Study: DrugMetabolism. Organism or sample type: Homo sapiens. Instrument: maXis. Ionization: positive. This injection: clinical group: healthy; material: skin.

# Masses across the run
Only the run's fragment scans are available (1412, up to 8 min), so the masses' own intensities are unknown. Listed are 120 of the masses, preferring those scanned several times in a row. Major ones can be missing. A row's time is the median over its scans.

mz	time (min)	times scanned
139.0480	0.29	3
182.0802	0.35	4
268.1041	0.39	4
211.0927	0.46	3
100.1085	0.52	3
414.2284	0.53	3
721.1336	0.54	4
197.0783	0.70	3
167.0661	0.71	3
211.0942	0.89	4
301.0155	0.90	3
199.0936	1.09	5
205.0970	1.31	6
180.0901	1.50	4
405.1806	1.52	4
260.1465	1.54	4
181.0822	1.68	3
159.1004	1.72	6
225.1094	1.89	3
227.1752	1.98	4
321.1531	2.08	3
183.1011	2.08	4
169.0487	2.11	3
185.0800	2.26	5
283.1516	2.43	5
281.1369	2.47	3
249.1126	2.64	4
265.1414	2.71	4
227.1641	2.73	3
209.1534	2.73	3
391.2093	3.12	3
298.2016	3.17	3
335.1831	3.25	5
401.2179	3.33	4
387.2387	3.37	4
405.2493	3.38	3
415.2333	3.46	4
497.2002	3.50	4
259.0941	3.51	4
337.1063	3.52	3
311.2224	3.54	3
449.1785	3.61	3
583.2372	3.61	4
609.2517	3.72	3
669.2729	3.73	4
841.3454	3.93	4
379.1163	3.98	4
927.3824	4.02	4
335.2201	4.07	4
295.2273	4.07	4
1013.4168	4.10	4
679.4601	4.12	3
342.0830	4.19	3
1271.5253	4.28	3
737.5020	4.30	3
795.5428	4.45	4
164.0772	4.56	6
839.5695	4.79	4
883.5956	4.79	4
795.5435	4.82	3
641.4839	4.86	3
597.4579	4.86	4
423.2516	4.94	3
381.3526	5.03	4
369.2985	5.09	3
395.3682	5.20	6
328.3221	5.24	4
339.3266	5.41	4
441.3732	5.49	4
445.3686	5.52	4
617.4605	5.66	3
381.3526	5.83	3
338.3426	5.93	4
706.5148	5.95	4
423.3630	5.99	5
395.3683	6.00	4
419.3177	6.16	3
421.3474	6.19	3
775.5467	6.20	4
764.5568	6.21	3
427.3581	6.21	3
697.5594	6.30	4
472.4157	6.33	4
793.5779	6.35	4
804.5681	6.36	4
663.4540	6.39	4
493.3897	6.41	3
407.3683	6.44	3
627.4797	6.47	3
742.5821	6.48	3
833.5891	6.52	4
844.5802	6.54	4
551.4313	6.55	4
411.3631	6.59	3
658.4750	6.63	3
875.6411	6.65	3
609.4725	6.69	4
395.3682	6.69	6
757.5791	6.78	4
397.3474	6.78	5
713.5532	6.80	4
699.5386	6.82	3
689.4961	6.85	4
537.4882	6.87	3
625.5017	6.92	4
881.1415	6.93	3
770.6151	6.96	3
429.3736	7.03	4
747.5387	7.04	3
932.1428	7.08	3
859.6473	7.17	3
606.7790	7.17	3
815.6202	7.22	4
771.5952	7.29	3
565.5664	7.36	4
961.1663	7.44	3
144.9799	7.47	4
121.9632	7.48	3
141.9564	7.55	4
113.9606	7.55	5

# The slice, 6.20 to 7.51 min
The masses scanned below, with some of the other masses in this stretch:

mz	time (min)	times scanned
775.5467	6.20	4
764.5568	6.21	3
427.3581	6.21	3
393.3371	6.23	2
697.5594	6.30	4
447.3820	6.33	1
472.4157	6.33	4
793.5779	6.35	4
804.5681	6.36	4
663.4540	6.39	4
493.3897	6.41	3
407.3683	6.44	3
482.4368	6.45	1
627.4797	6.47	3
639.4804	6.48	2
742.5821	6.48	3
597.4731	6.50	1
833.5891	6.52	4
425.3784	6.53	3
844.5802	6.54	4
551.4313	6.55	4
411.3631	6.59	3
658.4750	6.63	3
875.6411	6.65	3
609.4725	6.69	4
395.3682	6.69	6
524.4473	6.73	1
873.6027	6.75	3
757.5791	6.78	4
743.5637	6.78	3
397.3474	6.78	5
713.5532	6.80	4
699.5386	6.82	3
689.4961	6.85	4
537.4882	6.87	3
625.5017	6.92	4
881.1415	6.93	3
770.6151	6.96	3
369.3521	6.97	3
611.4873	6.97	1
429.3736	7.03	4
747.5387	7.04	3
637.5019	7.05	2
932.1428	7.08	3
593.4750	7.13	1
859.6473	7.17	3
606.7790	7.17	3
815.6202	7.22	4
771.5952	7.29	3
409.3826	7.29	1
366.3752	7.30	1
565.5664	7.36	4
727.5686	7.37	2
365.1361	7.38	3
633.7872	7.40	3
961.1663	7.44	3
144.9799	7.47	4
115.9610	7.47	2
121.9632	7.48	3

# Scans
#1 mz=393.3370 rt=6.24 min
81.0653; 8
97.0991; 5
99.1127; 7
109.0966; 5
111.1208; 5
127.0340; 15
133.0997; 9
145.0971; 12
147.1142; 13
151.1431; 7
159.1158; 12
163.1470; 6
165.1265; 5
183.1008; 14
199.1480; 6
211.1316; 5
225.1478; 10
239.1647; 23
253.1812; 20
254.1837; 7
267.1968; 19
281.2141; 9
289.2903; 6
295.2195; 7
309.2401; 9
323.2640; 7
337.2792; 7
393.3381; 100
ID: By mass alone: 97.0991 C7H13+. Candidate ion formulas, none certain: C25H45O3+ 0.47.

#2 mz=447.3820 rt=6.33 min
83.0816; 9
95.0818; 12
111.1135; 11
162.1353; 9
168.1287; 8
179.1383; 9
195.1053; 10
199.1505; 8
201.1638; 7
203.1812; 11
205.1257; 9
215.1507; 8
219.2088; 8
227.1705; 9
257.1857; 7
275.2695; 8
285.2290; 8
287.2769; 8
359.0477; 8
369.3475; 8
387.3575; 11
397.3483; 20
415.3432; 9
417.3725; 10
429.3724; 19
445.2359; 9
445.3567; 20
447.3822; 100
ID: Tentative composition C29H51O3+.

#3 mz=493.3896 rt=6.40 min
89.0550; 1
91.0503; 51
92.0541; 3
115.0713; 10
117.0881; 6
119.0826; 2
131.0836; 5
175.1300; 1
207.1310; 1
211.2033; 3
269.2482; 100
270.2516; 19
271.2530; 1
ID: Tentative composition C30H53O5+.
Annotated peaks:
m/z 131.0836 C10H11+
m/z 269.2482 C17H33O2+

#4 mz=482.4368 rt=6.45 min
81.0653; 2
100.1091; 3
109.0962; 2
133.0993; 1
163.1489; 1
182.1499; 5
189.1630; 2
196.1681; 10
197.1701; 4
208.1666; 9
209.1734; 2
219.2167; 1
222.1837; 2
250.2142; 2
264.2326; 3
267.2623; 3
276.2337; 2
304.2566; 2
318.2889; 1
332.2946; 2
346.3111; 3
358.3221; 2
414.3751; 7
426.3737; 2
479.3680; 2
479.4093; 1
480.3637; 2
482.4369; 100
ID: Neutral losses: C4H8 to 426.3737, C5H8 to 414.3751. Candidate ion formulas, none certain: C33H56NO+ 0.64. If right, neutral C33H55NO, [M+H]+. Under C33H56NO+: assigned product ions: 426.3737 C29H48NO+, 414.3751 C28H48NO+, 346.3111 C23H40NO+, 332.2946 C22H38NO+, 276.2337 C18H30NO+, 264.2326 C17H30NO+, 250.2142 C16H28NO+, 222.1837 C14H24NO+, 208.1666 C13H22NO+, 196.1681 C12H22NO+, 189.1630 C14H21+, 163.1489 C12H19+, 133.0993 C10H13+.

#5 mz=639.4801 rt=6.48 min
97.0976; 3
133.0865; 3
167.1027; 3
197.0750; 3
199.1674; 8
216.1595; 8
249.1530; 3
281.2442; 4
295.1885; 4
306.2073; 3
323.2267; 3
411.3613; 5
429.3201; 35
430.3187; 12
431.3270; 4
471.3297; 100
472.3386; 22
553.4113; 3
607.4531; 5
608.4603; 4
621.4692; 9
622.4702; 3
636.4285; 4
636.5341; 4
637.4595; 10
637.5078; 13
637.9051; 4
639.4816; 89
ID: Tentative composition C32H67N2O10+. Another ion of the same compound would help confirm this.
Annotated peaks:
m/z 199.1674 C12H23O2+
m/z 216.1595 C11H22NO3+
m/z 295.1885 C17H27O4+
m/z 471.3297 C21H47N2O9+
m/z 607.4531 C31H63N2O9+ (loss of CH4O)
m/z 621.4692 C32H65N2O9+ (loss of H2O)
m/z 639.4816 C32H67N2O10+ (precursor)

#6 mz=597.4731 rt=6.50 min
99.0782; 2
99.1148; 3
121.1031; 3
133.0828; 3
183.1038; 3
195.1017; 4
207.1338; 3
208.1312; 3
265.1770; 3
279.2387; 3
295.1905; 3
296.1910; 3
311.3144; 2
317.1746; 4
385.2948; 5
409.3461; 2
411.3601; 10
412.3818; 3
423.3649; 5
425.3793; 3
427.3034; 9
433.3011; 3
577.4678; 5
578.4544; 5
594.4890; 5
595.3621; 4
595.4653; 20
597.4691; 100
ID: Neutral losses: HF to 577.4678. By mass alone: 99.1148 C7H15+.

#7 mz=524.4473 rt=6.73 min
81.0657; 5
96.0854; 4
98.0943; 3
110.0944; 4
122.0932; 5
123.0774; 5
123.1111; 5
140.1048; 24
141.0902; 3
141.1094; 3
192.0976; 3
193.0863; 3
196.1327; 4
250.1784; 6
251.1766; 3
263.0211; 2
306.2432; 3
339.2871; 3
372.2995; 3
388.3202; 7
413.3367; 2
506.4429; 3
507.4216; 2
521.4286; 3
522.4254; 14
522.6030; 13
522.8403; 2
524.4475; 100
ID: By mass alone: 98.0943 C6H12N+.

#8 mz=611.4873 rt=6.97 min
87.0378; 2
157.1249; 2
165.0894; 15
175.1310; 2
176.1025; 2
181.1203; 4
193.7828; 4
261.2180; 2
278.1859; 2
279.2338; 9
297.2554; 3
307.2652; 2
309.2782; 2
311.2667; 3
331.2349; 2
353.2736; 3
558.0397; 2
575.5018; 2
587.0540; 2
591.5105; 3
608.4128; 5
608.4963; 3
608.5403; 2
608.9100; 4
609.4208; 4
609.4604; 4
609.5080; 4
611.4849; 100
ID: Unknown.

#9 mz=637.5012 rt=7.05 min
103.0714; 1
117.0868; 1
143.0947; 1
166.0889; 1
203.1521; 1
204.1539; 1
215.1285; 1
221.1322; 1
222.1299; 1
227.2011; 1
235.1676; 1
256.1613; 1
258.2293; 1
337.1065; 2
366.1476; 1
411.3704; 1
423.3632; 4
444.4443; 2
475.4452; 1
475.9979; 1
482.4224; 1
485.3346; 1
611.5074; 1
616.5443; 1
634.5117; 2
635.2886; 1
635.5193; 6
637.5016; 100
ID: Neutral losses: C6H10O5 to 475.4452.

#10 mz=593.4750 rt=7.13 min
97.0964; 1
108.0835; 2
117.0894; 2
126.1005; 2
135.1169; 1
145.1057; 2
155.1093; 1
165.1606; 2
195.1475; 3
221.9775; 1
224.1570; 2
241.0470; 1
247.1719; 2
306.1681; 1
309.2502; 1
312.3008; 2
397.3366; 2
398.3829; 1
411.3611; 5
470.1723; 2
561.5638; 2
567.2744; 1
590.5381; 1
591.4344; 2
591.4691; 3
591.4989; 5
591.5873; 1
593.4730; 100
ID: By mass alone: 135.1169 C10H15+.

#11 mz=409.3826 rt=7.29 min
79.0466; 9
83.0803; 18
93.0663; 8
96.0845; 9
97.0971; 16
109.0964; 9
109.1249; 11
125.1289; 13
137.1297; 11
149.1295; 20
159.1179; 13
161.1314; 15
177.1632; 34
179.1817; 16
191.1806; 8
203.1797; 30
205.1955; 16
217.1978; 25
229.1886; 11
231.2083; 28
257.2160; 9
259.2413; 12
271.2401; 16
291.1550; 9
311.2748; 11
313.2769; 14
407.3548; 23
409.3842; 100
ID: Tentative composition C30H49+.

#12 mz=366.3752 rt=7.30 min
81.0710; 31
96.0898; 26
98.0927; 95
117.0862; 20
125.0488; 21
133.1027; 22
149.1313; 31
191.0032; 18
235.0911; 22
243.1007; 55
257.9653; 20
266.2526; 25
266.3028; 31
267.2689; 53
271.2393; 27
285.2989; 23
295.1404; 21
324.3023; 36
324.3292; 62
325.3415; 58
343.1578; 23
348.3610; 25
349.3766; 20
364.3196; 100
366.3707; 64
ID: Neutral losses: H2O to 348.3610, C3H6 to 324.3292. By mass alone: 81.0710 C6H9+.

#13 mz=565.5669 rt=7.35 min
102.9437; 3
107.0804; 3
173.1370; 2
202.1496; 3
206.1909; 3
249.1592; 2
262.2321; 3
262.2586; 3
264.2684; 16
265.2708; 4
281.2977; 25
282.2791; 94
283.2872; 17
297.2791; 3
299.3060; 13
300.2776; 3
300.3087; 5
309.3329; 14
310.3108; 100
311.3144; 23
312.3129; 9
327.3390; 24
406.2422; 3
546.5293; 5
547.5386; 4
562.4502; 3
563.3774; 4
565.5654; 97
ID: [M+H]+ of C36H72N2O2; probably N-[2-(hexadecanoylamino)ethyl]octadecanamide, CCCCCCCCCCCCCCCCCC(=O)NCCNC(=O)CCCCCCCCCCCCCCC or a near isomer.
Annotated peaks:
m/z 264.2684 C18H34N+
m/z 282.2791 C18H36NO+
m/z 299.3060 C18H39N2O+
m/z 310.3108 C20H40NO+
m/z 327.3390 C20H43N2O+
m/z 565.5654 C36H73N2O2+ (precursor)

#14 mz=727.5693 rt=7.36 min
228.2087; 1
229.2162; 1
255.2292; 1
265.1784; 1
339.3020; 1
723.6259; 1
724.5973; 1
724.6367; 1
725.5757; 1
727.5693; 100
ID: Tentative composition C41H78N2O6P+. The selected precursor is its M+2 isotope peak.

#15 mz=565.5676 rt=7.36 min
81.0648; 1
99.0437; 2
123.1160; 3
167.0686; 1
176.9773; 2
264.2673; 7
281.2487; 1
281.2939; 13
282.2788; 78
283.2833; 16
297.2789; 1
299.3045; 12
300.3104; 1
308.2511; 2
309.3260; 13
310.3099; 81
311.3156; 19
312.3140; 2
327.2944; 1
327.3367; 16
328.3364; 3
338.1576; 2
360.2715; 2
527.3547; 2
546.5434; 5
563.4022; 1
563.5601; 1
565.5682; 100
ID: [M+H]+ of C36H72N2O2; probably N-[2-(hexadecanoylamino)ethyl]octadecanamide, CCCCCCCCCCCCCCCCCC(=O)NCCNC(=O)CCCCCCCCCCCCCCC or a near isomer.
Annotated peaks:
m/z 264.2673 C18H34N+
m/z 281.2939 C18H37N2+
m/z 282.2788 C18H36NO+
m/z 299.3045 C18H39N2O+
m/z 309.3260 C20H41N2+
m/z 310.3099 C20H40NO+
m/z 327.3367 C20H43N2O+
m/z 565.5682 C36H73N2O2+ (precursor)

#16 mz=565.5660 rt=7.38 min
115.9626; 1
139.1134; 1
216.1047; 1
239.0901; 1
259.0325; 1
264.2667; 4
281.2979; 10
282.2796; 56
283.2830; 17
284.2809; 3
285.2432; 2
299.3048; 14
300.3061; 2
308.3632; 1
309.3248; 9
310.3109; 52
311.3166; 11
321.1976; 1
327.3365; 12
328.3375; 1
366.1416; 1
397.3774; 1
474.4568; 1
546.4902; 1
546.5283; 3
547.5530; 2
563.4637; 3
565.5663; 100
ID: [M+H]+ of C36H72N2O2; probably N-[2-(hexadecanoylamino)ethyl]octadecanamide, CCCCCCCCCCCCCCCCCC(=O)NCCNC(=O)CCCCCCCCCCCCCCC or a near isomer.
Annotated peaks:
m/z 264.2667 C18H34N+
m/z 282.2796 C18H36NO+
m/z 299.3048 C18H39N2O+
m/z 309.3248 C20H41N2+
m/z 310.3109 C20H40NO+
m/z 327.3365 C20H43N2O+
m/z 547.5530 C36H71N2O+ (loss of H2O)
m/z 565.5663 C36H73N2O2+ (precursor)

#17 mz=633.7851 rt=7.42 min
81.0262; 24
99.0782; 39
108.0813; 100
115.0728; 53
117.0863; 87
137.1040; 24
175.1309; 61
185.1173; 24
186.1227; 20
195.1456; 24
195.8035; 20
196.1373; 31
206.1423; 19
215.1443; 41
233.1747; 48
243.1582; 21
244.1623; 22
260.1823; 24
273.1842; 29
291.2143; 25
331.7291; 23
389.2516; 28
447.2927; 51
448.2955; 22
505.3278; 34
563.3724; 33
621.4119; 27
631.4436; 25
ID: By mass alone: 108.0813 C7H10N+.

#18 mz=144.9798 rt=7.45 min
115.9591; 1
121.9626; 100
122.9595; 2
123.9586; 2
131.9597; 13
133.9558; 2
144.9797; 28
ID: Reads as inorganic or metal-containing ion. This scan alone may not settle the call.

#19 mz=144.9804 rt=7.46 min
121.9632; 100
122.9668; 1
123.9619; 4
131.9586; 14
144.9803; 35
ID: Reads as inorganic or metal-containing ion. This scan alone may not settle the call.

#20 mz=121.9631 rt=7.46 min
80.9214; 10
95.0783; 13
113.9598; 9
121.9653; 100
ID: Reads as inorganic or metal-containing ion. This scan alone may not settle the call.

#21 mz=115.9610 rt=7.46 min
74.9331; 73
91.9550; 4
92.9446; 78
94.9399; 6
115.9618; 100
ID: Reads as inorganic or metal-containing ion.

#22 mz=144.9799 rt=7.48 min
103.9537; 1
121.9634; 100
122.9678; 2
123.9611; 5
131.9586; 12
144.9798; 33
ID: Reads as inorganic or metal-containing ion. This scan alone may not settle the call.

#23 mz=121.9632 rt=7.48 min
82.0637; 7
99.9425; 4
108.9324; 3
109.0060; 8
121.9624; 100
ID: Reads as inorganic or metal-containing ion. This scan alone may not settle the call.

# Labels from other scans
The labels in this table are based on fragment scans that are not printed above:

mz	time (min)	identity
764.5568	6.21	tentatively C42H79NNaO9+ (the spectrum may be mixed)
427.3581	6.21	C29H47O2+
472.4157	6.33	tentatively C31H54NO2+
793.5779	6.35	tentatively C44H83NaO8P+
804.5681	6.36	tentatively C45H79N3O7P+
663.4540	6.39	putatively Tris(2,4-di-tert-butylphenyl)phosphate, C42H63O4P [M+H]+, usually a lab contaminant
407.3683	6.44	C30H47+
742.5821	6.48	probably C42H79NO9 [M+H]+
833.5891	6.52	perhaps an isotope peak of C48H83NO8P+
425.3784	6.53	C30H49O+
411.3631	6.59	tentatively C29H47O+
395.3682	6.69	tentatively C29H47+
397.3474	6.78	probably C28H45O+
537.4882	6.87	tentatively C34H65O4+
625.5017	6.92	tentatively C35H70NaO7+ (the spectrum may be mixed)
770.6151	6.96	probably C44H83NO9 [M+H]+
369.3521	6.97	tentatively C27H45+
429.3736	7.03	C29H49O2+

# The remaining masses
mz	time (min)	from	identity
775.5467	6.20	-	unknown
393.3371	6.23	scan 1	unknown
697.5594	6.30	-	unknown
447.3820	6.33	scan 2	tentatively C29H51O3+
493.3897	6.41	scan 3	tentatively C30H53O5+
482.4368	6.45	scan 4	unknown
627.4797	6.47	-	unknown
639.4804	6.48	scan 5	tentatively C32H67N2O10+
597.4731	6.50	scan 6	unknown
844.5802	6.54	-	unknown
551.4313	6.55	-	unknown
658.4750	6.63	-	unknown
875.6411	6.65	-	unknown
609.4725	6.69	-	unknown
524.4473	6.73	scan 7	unknown
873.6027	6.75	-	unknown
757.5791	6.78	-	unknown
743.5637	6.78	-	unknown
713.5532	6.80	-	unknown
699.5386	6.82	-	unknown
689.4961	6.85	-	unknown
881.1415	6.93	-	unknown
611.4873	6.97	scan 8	unknown
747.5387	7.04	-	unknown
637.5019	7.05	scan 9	unknown
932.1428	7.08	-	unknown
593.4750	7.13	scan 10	unknown
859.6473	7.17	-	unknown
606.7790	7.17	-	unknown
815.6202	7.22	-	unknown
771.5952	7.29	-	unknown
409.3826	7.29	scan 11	tentatively C30H49+
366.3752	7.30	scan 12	unknown
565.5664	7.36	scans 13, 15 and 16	likely N-[2-(hexadecanoylamino)ethyl]octadecanamide or an isomer, C36H72N2O2 [M+H]+, usually a lab contaminant
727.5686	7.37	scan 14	perhaps an isotope peak of C41H78N2O6P+
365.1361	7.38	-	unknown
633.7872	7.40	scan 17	unknown
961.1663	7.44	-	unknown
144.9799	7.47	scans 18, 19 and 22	probably an inorganic or metal-containing ion
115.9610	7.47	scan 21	probably an inorganic or metal-containing ion
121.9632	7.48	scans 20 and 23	probably an inorganic or metal-containing ion